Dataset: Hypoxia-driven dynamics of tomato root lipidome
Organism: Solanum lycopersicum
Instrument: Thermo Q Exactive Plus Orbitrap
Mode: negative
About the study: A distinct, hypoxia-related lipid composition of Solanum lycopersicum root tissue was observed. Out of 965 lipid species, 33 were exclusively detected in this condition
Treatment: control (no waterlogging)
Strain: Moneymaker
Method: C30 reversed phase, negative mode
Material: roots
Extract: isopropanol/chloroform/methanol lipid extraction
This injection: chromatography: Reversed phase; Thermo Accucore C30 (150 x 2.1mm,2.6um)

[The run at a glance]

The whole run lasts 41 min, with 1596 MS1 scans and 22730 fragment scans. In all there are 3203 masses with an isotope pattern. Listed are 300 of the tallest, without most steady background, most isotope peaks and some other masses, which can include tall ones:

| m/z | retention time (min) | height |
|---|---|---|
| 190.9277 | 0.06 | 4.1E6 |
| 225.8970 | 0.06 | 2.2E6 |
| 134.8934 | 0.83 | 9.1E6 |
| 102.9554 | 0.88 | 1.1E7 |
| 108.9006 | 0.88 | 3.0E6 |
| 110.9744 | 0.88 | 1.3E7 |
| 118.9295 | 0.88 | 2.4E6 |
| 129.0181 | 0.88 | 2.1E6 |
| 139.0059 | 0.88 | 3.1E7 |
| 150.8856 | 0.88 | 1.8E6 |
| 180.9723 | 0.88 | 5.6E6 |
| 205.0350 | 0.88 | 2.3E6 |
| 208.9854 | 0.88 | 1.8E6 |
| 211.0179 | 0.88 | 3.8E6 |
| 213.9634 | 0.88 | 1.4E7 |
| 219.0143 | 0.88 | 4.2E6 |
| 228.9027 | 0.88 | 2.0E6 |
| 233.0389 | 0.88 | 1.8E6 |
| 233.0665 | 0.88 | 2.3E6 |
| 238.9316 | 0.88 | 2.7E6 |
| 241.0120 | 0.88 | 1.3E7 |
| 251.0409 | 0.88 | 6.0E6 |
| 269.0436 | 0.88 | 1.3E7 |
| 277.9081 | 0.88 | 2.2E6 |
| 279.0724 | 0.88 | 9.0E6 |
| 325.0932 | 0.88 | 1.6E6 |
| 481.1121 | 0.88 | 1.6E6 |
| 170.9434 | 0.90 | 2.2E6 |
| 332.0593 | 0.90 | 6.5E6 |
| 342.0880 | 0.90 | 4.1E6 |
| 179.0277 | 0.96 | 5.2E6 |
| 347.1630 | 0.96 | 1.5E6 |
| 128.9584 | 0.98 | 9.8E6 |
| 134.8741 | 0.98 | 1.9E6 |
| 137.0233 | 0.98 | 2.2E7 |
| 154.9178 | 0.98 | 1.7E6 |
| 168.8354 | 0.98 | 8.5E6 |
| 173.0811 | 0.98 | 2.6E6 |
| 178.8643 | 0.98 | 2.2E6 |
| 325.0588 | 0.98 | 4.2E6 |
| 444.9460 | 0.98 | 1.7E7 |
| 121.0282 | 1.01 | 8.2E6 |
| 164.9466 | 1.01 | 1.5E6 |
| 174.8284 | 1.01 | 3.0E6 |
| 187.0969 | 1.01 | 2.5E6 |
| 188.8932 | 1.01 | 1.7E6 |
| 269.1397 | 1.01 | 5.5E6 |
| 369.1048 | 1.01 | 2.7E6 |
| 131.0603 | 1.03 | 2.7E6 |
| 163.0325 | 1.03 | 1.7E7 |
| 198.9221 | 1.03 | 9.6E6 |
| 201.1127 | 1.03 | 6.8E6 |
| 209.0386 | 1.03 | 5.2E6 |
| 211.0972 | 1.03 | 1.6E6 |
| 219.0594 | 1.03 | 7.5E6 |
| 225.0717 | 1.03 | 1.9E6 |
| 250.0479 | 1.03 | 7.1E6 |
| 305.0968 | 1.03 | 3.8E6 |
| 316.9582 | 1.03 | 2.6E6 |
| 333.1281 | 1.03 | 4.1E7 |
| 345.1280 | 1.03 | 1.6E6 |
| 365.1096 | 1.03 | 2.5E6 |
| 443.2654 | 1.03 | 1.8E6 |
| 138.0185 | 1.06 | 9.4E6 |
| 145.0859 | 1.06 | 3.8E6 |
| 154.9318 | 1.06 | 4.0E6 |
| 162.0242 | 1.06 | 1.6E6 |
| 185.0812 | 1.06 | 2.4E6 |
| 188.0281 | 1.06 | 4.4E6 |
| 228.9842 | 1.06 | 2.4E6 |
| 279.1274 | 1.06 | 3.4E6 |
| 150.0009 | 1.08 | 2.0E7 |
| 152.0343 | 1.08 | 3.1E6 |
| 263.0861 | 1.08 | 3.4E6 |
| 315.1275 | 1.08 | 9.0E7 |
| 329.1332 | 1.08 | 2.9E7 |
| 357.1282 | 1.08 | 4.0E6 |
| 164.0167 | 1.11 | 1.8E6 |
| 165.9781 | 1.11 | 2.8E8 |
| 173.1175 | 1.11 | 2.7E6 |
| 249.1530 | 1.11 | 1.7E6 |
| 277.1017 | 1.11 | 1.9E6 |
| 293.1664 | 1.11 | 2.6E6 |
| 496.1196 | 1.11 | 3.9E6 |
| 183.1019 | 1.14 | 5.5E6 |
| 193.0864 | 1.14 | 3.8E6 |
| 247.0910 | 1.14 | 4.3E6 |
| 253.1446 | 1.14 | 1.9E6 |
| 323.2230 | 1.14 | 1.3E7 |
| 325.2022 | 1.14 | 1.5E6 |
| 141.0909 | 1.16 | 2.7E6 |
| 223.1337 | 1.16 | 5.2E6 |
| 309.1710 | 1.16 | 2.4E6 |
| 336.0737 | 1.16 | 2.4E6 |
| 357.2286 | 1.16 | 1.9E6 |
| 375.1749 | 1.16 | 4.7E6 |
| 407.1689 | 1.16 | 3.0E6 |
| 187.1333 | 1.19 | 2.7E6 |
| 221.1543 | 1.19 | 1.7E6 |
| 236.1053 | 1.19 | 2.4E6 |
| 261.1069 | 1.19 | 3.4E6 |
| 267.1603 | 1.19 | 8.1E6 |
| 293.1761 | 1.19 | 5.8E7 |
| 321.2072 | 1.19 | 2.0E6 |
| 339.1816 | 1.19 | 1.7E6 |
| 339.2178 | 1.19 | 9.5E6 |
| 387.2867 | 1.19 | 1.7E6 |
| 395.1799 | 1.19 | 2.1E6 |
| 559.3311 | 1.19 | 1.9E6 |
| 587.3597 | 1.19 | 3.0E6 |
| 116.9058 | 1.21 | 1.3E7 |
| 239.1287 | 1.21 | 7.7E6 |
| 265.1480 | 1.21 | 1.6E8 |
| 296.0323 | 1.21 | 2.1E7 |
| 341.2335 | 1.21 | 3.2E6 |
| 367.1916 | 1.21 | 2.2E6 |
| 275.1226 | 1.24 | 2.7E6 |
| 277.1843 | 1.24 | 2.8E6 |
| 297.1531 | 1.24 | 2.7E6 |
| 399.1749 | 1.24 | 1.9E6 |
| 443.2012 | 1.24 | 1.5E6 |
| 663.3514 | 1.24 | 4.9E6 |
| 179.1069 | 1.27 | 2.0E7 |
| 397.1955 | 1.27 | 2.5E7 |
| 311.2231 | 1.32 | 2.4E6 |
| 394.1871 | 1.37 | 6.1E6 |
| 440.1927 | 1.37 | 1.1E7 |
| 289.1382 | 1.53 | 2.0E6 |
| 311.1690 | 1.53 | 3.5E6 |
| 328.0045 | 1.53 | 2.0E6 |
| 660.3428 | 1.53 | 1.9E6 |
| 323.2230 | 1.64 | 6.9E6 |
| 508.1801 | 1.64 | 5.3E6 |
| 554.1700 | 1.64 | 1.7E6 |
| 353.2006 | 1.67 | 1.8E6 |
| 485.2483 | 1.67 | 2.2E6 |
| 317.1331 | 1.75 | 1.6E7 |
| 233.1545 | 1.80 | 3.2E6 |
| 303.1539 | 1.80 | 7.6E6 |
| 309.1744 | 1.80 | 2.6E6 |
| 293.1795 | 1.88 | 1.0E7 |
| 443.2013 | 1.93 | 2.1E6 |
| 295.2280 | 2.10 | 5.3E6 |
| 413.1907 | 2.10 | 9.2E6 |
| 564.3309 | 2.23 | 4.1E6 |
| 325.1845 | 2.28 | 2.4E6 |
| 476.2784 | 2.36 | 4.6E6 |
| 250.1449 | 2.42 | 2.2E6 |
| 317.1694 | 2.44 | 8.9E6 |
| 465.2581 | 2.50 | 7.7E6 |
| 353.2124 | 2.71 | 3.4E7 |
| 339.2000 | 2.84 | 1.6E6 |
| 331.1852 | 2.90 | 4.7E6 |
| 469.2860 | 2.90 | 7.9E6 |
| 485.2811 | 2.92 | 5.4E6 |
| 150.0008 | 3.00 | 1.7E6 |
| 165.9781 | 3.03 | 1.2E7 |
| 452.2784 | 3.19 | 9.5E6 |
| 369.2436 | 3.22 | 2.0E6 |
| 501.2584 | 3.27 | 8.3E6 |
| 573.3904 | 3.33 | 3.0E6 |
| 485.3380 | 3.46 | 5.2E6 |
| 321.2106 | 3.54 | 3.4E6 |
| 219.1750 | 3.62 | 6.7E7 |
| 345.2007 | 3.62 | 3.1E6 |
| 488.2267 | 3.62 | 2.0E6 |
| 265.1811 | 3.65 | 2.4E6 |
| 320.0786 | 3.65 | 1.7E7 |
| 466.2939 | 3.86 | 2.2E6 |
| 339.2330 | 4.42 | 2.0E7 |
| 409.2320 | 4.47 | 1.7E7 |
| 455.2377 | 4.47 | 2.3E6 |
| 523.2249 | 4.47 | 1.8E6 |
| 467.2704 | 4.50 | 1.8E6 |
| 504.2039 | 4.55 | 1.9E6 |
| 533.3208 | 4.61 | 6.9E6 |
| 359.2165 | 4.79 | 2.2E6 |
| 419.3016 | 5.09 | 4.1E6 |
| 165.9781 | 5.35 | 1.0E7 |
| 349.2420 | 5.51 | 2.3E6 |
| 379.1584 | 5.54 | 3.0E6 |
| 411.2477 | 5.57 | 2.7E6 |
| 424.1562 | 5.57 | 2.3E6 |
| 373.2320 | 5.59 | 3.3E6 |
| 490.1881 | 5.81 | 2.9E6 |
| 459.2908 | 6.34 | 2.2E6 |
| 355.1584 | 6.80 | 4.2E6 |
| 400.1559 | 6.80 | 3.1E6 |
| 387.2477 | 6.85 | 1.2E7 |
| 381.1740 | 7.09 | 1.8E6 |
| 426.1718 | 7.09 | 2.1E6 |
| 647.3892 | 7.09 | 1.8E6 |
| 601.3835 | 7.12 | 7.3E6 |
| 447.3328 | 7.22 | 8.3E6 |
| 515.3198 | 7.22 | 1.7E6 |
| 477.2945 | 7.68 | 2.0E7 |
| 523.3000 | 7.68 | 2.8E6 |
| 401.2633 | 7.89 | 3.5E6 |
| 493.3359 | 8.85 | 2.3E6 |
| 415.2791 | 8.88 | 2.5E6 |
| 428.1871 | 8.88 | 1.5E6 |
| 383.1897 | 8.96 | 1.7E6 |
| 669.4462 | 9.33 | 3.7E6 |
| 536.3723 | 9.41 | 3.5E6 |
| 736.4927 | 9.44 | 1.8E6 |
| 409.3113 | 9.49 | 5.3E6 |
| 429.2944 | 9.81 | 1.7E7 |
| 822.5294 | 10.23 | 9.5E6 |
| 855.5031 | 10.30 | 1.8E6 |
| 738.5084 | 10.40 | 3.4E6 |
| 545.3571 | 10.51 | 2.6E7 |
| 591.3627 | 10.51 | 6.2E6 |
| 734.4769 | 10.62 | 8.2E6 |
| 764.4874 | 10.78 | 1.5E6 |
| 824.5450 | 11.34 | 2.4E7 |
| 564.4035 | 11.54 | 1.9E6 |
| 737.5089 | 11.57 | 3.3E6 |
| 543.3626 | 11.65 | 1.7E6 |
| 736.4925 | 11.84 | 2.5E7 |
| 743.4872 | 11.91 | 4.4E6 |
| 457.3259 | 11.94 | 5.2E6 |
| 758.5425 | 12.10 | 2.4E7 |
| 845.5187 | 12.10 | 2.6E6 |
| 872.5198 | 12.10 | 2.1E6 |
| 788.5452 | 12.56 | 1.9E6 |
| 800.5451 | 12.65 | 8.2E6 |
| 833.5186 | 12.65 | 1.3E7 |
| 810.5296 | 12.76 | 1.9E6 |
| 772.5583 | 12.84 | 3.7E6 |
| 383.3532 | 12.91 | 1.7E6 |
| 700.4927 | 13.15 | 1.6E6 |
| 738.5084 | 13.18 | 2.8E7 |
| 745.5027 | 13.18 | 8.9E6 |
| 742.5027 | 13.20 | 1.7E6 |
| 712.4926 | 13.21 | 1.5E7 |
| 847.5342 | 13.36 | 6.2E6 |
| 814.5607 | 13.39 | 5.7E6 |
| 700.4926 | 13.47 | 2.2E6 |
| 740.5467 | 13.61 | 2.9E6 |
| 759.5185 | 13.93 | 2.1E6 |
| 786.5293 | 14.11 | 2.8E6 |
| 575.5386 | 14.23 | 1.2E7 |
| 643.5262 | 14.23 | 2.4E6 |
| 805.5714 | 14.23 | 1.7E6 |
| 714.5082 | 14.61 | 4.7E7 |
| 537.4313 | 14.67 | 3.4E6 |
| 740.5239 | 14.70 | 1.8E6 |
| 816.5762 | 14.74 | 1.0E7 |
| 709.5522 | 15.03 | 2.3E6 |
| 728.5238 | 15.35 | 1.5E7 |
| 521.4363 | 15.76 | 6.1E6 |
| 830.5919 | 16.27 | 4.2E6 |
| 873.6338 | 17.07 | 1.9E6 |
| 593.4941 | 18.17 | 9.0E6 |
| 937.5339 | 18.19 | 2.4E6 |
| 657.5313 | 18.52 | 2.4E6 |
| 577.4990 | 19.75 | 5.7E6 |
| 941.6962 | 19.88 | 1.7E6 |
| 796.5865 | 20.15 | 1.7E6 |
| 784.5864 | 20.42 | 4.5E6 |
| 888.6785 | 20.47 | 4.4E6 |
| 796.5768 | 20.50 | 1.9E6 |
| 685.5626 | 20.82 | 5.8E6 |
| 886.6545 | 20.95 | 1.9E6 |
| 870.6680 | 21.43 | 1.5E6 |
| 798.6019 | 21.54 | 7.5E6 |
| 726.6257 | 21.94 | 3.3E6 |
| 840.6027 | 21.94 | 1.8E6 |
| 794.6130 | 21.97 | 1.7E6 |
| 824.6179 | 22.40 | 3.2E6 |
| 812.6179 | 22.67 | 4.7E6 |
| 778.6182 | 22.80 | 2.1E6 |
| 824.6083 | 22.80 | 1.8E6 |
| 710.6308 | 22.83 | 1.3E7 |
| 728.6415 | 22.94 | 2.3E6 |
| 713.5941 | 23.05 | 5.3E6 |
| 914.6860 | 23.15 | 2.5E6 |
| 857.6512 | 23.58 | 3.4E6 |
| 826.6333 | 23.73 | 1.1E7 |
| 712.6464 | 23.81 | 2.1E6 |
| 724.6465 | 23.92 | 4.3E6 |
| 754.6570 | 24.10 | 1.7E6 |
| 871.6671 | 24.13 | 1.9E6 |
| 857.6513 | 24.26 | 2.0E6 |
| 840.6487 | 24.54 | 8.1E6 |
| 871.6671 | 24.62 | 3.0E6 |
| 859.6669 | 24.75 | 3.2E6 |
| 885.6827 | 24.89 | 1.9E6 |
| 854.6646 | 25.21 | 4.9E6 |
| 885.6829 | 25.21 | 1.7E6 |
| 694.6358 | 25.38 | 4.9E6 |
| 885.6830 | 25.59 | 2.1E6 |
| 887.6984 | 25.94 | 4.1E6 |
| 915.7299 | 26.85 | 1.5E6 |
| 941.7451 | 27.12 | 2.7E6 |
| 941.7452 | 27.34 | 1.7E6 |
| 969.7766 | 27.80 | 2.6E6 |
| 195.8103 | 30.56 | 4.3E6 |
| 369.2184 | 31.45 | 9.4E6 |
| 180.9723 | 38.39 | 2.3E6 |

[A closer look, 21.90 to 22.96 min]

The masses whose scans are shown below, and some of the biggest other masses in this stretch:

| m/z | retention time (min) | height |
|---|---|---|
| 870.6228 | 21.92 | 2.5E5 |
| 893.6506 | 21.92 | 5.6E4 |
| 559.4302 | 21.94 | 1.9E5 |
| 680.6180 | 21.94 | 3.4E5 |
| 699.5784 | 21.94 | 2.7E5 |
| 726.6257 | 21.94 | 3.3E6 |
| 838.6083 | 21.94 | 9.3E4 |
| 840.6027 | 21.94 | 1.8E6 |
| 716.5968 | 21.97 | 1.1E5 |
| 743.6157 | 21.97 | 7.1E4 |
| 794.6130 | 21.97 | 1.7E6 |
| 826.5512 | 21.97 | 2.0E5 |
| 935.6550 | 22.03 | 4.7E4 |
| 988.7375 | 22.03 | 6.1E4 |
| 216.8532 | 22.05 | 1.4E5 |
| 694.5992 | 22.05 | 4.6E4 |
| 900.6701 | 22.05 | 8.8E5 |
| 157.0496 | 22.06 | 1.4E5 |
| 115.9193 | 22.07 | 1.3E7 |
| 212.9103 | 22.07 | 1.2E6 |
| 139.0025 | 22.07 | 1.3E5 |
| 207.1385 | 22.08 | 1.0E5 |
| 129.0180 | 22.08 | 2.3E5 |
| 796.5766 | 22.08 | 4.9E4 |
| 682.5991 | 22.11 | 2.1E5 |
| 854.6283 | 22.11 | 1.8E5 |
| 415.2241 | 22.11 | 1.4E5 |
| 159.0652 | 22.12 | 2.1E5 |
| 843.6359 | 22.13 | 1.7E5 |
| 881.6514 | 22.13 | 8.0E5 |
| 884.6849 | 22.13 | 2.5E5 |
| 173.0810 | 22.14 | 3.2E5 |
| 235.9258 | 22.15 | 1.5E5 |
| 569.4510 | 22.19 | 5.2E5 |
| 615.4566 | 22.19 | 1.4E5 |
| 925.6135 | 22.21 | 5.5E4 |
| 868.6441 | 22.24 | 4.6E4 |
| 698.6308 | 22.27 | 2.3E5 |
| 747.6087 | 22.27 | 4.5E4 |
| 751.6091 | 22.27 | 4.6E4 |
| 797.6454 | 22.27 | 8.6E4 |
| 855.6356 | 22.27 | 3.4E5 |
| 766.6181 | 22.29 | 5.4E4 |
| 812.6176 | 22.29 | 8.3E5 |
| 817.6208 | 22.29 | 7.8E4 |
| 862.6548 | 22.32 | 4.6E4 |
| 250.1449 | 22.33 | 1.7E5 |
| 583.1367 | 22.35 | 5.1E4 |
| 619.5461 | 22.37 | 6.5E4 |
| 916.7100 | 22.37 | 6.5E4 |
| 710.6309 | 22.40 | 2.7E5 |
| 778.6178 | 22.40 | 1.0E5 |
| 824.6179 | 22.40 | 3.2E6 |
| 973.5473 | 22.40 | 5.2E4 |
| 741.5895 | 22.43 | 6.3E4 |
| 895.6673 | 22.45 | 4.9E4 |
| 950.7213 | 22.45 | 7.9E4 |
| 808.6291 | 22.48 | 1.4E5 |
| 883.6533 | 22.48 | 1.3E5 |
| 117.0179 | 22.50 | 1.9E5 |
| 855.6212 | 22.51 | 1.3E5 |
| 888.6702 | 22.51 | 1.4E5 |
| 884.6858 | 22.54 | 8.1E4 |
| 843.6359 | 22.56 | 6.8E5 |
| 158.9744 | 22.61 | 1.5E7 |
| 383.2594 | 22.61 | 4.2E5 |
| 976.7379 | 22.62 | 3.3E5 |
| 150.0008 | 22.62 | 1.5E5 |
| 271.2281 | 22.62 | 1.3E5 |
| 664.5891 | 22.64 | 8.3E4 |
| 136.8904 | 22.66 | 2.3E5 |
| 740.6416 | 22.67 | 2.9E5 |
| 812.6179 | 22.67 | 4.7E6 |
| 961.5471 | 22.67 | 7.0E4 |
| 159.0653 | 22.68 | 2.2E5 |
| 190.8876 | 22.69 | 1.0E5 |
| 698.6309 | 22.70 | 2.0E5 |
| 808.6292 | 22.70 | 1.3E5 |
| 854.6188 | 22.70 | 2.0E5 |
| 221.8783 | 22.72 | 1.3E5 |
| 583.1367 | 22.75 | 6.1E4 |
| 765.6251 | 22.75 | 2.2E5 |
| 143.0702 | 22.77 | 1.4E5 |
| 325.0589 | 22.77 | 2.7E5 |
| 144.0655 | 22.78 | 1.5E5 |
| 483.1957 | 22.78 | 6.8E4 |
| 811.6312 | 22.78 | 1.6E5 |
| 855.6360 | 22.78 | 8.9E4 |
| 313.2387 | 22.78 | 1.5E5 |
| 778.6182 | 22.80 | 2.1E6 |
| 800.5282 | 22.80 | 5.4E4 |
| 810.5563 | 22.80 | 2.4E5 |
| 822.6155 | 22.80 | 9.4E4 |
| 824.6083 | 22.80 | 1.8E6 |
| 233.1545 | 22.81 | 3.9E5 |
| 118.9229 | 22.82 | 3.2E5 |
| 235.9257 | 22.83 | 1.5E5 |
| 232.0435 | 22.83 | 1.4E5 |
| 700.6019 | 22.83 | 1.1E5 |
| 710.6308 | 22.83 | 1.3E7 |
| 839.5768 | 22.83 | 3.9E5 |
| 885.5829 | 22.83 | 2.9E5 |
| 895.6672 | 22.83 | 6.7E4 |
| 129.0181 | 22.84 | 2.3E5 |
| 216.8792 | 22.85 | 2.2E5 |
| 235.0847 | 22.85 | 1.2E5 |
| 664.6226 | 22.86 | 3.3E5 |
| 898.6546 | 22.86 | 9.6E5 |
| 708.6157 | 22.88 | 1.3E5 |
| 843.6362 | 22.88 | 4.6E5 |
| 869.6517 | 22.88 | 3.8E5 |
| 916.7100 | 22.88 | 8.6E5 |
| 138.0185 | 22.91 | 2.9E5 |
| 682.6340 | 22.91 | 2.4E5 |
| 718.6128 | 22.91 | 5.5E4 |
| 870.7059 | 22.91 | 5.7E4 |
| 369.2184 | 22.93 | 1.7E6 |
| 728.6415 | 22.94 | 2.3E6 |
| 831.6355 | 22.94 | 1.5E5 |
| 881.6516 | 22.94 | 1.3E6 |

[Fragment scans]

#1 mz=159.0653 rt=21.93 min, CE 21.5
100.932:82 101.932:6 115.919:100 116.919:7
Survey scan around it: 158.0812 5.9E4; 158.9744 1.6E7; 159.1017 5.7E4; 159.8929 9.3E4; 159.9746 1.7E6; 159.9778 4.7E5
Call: Likely inorganic or metal-containing ion. Confidence 0.80. The spectrum may be mixed.

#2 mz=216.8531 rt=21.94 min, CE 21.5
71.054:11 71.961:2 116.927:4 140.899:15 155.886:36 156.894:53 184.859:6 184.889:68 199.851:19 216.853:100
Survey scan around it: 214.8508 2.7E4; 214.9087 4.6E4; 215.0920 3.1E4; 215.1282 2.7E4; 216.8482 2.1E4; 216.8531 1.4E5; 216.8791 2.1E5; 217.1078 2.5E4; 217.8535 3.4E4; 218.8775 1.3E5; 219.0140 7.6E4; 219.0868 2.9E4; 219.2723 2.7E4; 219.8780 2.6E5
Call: Likely inorganic or metal-containing ion. Confidence 0.80. The spectrum may be mixed.

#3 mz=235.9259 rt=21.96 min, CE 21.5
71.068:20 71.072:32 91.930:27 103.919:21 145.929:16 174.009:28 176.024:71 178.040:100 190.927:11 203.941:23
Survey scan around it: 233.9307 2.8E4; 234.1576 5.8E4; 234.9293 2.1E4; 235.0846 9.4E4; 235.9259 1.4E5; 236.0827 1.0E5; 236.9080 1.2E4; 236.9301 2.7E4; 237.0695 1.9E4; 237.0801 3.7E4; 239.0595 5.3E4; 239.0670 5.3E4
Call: Likely inorganic or metal-containing ion. A better scan would help confirm this. Confidence 0.78.

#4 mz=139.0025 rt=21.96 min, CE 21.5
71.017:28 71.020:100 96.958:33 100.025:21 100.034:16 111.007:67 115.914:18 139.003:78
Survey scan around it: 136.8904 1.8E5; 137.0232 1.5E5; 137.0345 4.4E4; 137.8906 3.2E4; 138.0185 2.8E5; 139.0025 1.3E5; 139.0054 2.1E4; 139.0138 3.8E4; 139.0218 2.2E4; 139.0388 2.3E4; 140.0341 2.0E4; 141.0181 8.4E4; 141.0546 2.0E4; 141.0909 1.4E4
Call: Likely inorganic or metal-containing ion. A better scan would help confirm this. Confidence 0.78.

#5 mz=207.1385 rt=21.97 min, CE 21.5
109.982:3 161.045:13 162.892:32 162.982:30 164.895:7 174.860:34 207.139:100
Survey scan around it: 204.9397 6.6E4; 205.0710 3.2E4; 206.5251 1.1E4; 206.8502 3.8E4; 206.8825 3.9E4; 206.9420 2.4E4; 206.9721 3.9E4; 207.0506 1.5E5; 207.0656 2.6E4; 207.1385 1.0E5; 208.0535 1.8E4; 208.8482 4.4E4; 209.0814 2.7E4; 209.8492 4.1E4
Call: Likely inorganic or metal-containing ion. Confidence 0.80. The spectrum may be mixed.

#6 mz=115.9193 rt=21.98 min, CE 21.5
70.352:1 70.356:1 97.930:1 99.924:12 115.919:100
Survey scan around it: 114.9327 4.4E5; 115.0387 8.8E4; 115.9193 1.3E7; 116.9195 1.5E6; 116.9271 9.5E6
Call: Likely inorganic or metal-containing ion. A better scan would help confirm this. Confidence 0.78.

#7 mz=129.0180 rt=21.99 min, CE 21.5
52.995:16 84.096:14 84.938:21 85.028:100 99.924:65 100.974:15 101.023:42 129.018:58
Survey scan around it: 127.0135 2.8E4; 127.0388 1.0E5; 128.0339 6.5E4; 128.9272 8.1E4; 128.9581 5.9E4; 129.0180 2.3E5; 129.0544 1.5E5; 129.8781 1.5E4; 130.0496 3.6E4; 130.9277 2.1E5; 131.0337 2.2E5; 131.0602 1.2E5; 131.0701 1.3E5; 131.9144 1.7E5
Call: Likely inorganic or metal-containing ion. Confidence 0.80. The spectrum may be mixed.

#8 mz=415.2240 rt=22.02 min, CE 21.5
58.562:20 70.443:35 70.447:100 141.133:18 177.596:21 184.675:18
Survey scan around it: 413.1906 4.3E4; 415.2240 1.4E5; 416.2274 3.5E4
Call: Ion formula probably C23H31N2O5-. This ion alone may not settle the call. Much of the strong signal is not assigned to this ion.

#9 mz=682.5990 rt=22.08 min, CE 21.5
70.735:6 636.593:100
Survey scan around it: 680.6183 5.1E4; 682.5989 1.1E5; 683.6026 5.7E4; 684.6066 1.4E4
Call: Ion formula probably C41H80NO6-. A better scan would help confirm this. Confidence 0.88.
Annotated peaks: 636.593 C40H78NO4- (loss of CH2O2)

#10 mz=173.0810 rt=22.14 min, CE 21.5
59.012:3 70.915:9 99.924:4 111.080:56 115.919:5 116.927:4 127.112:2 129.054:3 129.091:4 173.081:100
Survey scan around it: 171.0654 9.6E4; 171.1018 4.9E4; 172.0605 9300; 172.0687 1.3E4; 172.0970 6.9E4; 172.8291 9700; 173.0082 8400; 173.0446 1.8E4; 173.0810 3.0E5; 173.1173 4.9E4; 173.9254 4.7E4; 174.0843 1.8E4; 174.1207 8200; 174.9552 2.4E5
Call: Likely inorganic or metal-containing ion. A better scan would help confirm this. Confidence 0.78.

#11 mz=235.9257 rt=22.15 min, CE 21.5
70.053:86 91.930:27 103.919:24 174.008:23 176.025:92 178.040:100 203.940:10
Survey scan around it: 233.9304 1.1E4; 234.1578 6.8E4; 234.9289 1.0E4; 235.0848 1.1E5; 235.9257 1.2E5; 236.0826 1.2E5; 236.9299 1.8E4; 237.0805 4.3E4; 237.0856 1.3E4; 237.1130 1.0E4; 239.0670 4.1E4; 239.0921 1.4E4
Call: Likely inorganic or metal-containing ion. A better scan would help confirm this. Confidence 0.78. The spectrum may be mixed.

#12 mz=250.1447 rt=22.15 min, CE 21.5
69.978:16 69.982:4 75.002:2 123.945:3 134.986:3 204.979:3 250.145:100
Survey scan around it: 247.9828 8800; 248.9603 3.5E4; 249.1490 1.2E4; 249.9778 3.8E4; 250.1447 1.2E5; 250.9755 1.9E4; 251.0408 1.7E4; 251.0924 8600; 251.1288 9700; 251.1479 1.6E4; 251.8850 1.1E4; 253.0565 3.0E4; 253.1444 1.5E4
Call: Likely inorganic or metal-containing ion. A better scan would help confirm this. Confidence 0.78.

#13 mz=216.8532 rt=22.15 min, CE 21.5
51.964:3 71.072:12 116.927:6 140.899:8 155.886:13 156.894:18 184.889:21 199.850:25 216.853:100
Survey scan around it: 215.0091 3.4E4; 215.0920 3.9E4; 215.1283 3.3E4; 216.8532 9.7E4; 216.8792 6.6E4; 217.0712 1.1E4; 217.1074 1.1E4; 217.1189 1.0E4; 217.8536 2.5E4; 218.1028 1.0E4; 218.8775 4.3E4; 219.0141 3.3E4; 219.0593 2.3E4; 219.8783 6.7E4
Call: Likely inorganic or metal-containing ion. Confidence 0.80. The spectrum may be mixed.

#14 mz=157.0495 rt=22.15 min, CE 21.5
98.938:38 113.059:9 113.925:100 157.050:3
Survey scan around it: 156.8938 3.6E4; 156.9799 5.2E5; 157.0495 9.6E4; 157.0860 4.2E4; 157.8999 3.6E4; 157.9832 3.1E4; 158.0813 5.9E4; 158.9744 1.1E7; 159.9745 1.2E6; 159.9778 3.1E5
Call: Likely inorganic or metal-containing ion. Confidence 0.80. The spectrum may be mixed.

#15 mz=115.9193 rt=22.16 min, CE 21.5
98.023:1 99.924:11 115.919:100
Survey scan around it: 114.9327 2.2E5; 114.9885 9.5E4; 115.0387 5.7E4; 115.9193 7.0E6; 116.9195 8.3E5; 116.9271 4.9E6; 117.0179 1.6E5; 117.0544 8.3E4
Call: Likely inorganic or metal-containing ion. Confidence 0.80.

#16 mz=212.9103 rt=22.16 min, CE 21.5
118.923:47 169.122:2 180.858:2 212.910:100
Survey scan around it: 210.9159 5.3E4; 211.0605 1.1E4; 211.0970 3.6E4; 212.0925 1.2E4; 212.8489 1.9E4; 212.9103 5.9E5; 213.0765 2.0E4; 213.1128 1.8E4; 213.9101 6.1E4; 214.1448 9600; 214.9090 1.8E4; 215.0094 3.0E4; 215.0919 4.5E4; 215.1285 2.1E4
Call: Likely inorganic or metal-containing ion. Confidence 0.80.

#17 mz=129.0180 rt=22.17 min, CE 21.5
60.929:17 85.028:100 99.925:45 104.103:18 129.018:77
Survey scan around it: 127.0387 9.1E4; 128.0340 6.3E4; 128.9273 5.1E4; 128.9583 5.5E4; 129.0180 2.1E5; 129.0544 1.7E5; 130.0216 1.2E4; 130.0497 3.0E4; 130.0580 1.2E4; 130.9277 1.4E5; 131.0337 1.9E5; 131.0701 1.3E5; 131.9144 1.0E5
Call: Likely inorganic or metal-containing ion. A better scan would help confirm this. Confidence 0.78. The spectrum may be mixed.

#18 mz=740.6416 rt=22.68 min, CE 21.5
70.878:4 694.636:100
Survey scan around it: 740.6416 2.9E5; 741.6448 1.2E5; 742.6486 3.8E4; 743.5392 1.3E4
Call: The ion is C44H86NO7-. Confidence 0.99. Class: Sphingolipids.
Annotated peaks: 694.636 C43H84NO5- (loss of CH2O2)

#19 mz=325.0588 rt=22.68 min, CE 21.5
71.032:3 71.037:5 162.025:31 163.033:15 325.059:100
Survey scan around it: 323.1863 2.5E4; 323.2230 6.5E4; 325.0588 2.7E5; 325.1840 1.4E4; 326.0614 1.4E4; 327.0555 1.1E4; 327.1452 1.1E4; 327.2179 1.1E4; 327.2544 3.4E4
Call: Ion formula probably C16H13N4S2-.

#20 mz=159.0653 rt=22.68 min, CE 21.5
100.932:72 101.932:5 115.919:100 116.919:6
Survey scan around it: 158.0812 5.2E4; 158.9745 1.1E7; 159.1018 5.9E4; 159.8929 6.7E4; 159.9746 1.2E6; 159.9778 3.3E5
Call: Likely inorganic or metal-containing ion. Confidence 0.80. The spectrum may be mixed.

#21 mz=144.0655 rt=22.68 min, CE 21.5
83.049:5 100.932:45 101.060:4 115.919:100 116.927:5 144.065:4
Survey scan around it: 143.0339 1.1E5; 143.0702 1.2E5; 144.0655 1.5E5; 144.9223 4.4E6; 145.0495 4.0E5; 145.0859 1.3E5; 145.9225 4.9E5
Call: Likely inorganic or metal-containing ion. Confidence 0.80.

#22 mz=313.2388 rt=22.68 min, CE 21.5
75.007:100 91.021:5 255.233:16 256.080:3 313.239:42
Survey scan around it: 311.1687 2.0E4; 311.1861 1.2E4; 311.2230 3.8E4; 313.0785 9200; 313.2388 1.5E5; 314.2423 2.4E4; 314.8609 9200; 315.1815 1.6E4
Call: C18H33O4-; most likely C18H34O4 as [M-H]-. No structure assigned. Much of the strong signal is not assigned to this ion.

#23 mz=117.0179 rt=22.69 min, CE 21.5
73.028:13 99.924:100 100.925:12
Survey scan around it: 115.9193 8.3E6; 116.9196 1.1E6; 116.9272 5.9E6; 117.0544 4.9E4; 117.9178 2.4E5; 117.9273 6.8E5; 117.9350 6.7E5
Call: Likely inorganic or metal-containing ion. Confidence 0.80. The spectrum may be mixed.

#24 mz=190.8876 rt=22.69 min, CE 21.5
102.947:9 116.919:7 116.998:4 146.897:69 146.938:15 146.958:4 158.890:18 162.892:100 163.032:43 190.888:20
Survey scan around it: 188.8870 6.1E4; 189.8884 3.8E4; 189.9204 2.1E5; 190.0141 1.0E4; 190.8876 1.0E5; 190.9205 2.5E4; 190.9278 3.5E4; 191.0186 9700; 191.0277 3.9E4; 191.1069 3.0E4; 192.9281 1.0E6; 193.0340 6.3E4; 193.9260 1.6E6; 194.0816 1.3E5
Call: Likely inorganic or metal-containing ion. Confidence 0.80. The spectrum may be mixed.

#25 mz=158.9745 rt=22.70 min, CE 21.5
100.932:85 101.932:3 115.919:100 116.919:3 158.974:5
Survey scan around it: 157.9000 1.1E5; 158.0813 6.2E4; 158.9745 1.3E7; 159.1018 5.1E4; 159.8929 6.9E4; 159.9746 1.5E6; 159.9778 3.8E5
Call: Likely inorganic or metal-containing ion. Confidence 0.80.

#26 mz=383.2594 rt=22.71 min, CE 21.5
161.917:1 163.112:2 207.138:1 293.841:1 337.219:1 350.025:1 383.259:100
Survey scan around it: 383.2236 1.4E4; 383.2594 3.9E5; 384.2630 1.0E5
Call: The ion is C25H35O3-. A better scan would help confirm this.

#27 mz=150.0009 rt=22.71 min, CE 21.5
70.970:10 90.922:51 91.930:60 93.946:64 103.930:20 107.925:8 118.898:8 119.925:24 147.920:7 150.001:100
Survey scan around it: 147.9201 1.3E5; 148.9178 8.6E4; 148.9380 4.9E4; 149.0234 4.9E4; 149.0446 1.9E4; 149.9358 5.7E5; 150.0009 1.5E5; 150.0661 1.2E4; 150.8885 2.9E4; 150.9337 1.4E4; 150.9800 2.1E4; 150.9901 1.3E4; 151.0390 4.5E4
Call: Likely inorganic or metal-containing ion. Confidence 0.80. The spectrum may be mixed.

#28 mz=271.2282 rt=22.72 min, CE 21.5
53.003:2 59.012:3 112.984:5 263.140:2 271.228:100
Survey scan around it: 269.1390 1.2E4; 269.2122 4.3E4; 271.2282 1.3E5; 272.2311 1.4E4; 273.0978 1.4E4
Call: Ion formula probably C16H31O3-. A better scan would help confirm this.

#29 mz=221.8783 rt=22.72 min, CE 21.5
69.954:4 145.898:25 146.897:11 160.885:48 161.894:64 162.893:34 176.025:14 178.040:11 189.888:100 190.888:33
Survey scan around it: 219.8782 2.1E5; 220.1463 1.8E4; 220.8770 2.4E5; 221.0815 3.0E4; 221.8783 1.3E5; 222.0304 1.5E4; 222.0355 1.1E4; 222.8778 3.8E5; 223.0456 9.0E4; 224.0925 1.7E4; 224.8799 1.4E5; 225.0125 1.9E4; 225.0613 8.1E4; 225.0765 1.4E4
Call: Likely inorganic or metal-containing ion. Confidence 0.80.

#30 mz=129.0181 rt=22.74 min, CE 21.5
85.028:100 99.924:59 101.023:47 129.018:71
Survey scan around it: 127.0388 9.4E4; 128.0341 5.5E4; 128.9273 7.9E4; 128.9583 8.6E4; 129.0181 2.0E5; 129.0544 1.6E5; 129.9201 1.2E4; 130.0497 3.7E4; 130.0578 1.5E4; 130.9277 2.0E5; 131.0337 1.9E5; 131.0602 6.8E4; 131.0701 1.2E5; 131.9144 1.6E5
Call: Likely inorganic or metal-containing ion. A better scan would help confirm this. Confidence 0.78. The spectrum may be mixed.

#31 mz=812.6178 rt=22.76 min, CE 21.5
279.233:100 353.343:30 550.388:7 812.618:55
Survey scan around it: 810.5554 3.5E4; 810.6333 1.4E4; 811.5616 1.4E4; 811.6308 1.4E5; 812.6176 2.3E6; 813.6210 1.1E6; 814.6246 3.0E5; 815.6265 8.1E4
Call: Lipid: PE 18:2_23:0 (C46H88NO8P, [M-H]-).
Annotated peaks: 812.618 C46H87NO8P- precursor | 550.388 C28H57NO7P- | 353.343 C23H45O2- | 279.233 C18H31O2-

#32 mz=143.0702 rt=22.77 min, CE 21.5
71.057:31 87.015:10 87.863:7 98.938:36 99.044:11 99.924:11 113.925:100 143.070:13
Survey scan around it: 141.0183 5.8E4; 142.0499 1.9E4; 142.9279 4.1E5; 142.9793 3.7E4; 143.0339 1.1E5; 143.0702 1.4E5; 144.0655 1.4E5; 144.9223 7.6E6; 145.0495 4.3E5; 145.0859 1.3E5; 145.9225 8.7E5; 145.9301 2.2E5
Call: Likely inorganic or metal-containing ion. Confidence 0.80. The spectrum may be mixed.

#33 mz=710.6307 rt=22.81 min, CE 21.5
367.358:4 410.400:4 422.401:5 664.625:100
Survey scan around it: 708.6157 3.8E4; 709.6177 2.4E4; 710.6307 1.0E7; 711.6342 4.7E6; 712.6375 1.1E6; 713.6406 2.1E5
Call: The ion is C43H84NO6-. Confidence 1.00. Class: Sphingolipids.
Annotated peaks: 664.625 C42H82NO4- (loss of CH2O2) | 422.401 C27H52NO2- | 367.358 C24H47O2-

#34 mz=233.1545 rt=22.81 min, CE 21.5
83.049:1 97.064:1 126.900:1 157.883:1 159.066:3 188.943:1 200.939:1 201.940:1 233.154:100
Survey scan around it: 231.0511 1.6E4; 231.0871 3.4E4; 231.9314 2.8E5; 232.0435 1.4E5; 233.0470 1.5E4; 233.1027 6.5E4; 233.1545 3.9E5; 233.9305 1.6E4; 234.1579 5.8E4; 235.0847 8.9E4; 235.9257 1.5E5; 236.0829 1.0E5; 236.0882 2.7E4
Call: Likely inorganic or metal-containing ion. A better scan would help confirm this. Confidence 0.78.

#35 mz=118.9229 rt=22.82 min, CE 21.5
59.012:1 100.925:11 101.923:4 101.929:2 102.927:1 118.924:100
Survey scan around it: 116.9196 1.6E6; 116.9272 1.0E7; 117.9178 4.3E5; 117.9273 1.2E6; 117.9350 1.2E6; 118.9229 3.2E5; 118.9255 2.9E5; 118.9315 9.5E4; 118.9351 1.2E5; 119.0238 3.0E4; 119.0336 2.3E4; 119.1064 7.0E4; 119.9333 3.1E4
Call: Likely inorganic or metal-containing ion. Confidence 0.65. The spectrum may be mixed.

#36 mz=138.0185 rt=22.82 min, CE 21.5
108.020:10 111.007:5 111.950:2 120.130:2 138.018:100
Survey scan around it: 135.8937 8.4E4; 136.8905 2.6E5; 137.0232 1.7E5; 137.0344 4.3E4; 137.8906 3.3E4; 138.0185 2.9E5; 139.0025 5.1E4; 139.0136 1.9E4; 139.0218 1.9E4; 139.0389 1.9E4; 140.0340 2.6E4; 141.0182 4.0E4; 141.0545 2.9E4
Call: Likely inorganic or metal-containing ion. A better scan would help confirm this. Confidence 0.78.

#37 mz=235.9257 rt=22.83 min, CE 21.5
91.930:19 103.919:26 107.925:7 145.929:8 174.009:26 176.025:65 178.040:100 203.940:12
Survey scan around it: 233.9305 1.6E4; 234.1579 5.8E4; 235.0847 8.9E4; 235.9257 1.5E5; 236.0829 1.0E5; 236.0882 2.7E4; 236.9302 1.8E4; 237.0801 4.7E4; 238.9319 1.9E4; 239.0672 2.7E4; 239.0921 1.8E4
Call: Likely inorganic or metal-containing ion. A better scan would help confirm this. Confidence 0.78.

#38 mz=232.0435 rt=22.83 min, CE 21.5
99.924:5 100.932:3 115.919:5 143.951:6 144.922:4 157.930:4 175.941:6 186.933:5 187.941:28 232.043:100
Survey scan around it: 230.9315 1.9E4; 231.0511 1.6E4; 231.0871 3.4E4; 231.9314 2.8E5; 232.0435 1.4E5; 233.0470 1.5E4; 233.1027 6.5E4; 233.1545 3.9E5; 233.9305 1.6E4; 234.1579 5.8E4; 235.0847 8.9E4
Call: Likely inorganic or metal-containing ion. Confidence 0.80. The spectrum may be mixed.

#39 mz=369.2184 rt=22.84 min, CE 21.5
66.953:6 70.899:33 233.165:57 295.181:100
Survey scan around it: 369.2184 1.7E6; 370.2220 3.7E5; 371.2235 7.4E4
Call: Ion formula probably C22H29N2O3-. Confidence 0.52.
Annotated peaks: 295.181 C19H23N2O- (loss of C3H6O2) | 233.165 C14H21N2O-

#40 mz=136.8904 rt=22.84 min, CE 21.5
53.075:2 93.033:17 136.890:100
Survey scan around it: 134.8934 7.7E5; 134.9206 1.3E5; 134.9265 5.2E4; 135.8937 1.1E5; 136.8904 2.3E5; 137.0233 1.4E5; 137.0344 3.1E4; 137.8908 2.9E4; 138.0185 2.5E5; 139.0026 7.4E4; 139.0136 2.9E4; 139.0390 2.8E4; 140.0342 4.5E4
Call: Likely inorganic or metal-containing ion. A better scan would help confirm this. Confidence 0.78.

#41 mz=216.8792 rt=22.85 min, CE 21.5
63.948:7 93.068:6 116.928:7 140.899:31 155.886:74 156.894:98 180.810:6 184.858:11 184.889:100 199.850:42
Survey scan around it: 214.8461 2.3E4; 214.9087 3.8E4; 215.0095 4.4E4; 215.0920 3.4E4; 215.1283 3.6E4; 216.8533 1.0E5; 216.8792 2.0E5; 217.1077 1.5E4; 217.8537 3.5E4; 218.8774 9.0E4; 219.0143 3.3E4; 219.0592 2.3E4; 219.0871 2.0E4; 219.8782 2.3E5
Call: Likely inorganic or metal-containing ion. Confidence 0.80.

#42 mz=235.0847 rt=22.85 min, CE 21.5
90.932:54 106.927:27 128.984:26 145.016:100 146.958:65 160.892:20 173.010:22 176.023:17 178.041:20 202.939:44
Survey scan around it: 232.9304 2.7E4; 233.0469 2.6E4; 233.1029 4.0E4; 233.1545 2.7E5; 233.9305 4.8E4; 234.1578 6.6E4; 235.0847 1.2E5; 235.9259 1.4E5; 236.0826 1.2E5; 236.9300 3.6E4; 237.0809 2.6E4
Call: Likely inorganic or metal-containing ion. A better scan would help confirm this. Confidence 0.78.

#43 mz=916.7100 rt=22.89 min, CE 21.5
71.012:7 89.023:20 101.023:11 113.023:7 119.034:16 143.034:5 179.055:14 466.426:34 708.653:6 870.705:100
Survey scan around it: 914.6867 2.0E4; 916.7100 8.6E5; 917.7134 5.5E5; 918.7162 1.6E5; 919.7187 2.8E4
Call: The ion is C51H98NO12-. Confidence 0.98. Class: Sphingolipids.
Annotated peaks: 870.705 C50H96NO10- (loss of CH2O2) | 708.653 C44H86NO5- | 466.426 C29H56NO3- | 179.055 C6H11O6-

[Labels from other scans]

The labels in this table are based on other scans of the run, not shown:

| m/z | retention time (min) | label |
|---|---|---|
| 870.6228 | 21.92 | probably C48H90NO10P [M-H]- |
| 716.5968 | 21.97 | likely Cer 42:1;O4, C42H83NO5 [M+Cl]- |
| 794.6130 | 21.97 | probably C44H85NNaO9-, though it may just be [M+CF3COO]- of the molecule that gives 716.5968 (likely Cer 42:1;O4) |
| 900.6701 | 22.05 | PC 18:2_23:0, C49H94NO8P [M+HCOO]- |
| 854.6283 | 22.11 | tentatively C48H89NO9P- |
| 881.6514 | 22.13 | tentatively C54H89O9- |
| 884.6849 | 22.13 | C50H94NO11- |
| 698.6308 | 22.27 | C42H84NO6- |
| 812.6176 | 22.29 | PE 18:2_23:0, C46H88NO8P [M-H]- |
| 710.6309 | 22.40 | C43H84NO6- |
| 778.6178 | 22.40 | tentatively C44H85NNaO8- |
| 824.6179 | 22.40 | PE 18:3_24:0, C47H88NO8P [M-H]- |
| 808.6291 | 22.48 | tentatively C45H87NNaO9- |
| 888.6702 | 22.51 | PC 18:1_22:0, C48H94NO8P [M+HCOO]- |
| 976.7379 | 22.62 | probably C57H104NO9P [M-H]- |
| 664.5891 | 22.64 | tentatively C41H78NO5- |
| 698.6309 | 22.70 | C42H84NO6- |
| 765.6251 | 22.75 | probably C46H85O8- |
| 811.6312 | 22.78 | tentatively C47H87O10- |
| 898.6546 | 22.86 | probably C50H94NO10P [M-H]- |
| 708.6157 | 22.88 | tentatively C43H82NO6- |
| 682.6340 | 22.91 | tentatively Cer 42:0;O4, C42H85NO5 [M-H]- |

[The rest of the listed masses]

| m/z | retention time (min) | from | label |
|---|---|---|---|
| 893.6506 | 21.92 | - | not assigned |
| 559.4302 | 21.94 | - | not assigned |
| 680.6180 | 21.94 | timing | probably [M-H]- of the molecule that gives 716.5968 (likely Cer 42:1;O4) |
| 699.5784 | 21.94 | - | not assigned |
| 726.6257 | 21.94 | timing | probably [M+HCOO]- of the molecule that gives 716.5968 (likely Cer 42:1;O4) |
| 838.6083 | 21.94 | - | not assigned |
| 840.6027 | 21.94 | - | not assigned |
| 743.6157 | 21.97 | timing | probably [M+NO3]- of the molecule that gives 716.5968 (likely Cer 42:1;O4) |
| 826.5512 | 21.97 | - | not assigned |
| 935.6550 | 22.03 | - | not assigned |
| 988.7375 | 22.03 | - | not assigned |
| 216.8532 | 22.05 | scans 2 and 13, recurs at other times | probably an inorganic or metal-containing ion (perhaps background, or a peak's tail) |
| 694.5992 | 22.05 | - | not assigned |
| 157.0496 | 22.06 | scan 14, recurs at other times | probably an inorganic or metal-containing ion (perhaps background, or a peak's tail) |
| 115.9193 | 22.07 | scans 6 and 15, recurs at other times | probably an inorganic or metal-containing ion (perhaps background, or a peak's tail) |
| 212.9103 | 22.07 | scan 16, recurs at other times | probably an inorganic or metal-containing ion (perhaps background, or a peak's tail) |
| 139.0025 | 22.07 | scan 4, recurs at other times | probably an inorganic or metal-containing ion (perhaps background, or a peak's tail) |
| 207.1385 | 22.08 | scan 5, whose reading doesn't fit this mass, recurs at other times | not assigned (perhaps background, or a peak's tail) |
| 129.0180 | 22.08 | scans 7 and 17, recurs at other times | probably an inorganic or metal-containing ion (perhaps background, or a peak's tail) |
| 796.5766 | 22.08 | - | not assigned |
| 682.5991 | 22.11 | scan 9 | tentatively C41H80NO6- |
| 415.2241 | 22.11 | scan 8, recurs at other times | tentatively C23H31N2O5- (the spectrum may be mixed) (perhaps background, or a peak's tail) |
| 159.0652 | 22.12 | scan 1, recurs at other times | probably an inorganic or metal-containing ion (perhaps background, or a peak's tail) |
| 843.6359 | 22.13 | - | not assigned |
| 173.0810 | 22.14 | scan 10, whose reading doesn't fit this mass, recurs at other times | not assigned (perhaps background, or a peak's tail) |
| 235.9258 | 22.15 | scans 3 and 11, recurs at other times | probably an inorganic or metal-containing ion (perhaps background, or a peak's tail) |
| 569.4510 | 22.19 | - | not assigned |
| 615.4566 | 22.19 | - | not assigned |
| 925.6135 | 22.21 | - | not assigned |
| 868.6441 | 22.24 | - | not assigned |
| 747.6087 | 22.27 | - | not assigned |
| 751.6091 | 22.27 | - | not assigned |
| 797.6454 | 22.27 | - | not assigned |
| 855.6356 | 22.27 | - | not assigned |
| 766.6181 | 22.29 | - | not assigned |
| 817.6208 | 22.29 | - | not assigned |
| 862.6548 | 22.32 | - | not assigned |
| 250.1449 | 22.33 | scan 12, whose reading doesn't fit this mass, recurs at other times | not assigned (perhaps background, or a peak's tail) |
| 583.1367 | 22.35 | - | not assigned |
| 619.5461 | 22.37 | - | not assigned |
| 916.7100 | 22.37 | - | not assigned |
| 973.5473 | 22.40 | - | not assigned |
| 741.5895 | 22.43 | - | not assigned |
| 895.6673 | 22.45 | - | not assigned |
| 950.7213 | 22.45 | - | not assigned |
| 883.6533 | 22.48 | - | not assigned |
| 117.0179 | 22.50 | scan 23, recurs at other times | probably an inorganic or metal-containing ion (perhaps background, or a peak's tail) |
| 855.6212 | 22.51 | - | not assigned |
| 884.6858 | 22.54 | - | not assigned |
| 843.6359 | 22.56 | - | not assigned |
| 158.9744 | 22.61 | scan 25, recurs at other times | probably an inorganic or metal-containing ion (perhaps background, or a peak's tail) |
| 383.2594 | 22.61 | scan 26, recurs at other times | probably C25H35O3- (perhaps background, or a peak's tail) |
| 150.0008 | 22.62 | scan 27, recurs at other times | probably an inorganic or metal-containing ion (perhaps background, or a peak's tail) |
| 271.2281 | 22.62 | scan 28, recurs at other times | tentatively C16H31O3- (perhaps background, or a peak's tail) |
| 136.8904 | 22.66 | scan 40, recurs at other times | probably an inorganic or metal-containing ion (perhaps background, or a peak's tail) |
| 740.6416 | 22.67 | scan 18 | C44H86NO7- |
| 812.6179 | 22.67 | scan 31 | PE 18:2_23:0, C46H88NO8P [M-H]- |
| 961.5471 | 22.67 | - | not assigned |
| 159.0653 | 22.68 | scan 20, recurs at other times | probably an inorganic or metal-containing ion (perhaps background, or a peak's tail) |
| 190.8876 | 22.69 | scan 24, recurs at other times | probably an inorganic or metal-containing ion (perhaps background, or a peak's tail) |
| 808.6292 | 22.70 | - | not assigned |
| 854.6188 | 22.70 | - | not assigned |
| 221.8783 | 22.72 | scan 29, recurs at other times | probably an inorganic or metal-containing ion (perhaps background, or a peak's tail) |
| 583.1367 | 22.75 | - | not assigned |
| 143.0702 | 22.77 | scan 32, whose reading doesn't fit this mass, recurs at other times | not assigned (perhaps background, or a peak's tail) |
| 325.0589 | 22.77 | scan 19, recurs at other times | tentatively C16H13N4S2- (perhaps background, or a peak's tail) |
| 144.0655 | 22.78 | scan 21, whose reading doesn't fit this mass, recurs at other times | not assigned (perhaps background, or a peak's tail) |
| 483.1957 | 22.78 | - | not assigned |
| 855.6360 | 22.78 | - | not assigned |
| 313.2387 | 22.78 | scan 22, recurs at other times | probably C18H34O4 [M-H]- (the spectrum may be mixed) (perhaps background, or a peak's tail) |
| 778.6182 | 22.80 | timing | probably [M+HCOO+HCOONa]- of the molecule that gives 710.6308 (C42H83NO4) |
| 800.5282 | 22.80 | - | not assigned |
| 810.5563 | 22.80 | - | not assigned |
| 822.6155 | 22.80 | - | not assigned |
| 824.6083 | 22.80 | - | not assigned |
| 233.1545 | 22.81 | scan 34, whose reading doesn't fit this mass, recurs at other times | not assigned (perhaps background, or a peak's tail) |
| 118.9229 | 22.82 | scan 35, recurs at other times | probably an inorganic or metal-containing ion (perhaps background, or a peak's tail) |
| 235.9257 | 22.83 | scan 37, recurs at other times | probably an inorganic or metal-containing ion (perhaps background, or a peak's tail) |
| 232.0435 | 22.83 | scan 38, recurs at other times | probably an inorganic or metal-containing ion (perhaps background, or a peak's tail) |
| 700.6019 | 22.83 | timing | probably [M+Cl]- of the molecule that gives 710.6308 (C42H83NO4) |
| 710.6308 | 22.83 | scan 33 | C43H84NO6-, which with 700.6019, 778.6182 and 664.6226 fits [M+HCOO]- of C42H83NO4 |
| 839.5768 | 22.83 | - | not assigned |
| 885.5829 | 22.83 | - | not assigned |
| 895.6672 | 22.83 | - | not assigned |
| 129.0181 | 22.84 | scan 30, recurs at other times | probably an inorganic or metal-containing ion (perhaps background, or a peak's tail) |
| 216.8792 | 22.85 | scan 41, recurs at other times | probably an inorganic or metal-containing ion (perhaps background, or a peak's tail) |
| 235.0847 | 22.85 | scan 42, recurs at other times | probably an inorganic or metal-containing ion (perhaps background, or a peak's tail) |
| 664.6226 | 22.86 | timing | probably an in-source fragment of the molecule that gives 710.6308 (C42H83NO4) |
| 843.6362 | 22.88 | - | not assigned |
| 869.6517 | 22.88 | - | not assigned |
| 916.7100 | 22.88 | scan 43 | C51H98NO12- |
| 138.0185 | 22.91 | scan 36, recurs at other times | probably an inorganic or metal-containing ion (perhaps background, or a peak's tail) |
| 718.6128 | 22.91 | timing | probably [M+Cl]- of the molecule that gives 682.6340 (tentatively Cer 42:0;O4) |
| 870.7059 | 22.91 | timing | probably an in-source fragment of the molecule that gives 916.7100 (C51H98NO12-) |
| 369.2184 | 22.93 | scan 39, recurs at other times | tentatively C22H29N2O3- (perhaps background, or a peak's tail) |
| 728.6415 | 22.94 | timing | probably [M+HCOO]- of the molecule that gives 682.6340 (tentatively Cer 42:0;O4) |
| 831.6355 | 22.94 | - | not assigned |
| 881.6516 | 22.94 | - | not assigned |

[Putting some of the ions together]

- At 21.97 min, 4 masses probably come from one molecule, likely Cer 42:1;O4 (C42H83NO5): 716.5968 [M+Cl]-, 680.6180 [M-H]-, 726.6257 [M+HCOO]- and 743.6157 [M+NO3]-.
- At 22.83 min, 4 masses probably come from one molecule, C42H83NO4: 710.6308 [M+HCOO]-, 700.6019 [M+Cl]-, 778.6182 [M+HCOO+HCOONa]- and 664.6226 fragment.
- At 22.91 min, 3 masses probably come from one molecule, tentatively Cer 42:0;O4 (C42H85NO5): 682.6340 [M-H]-, 728.6415 [M+HCOO]- and 718.6128 [M+Cl]-.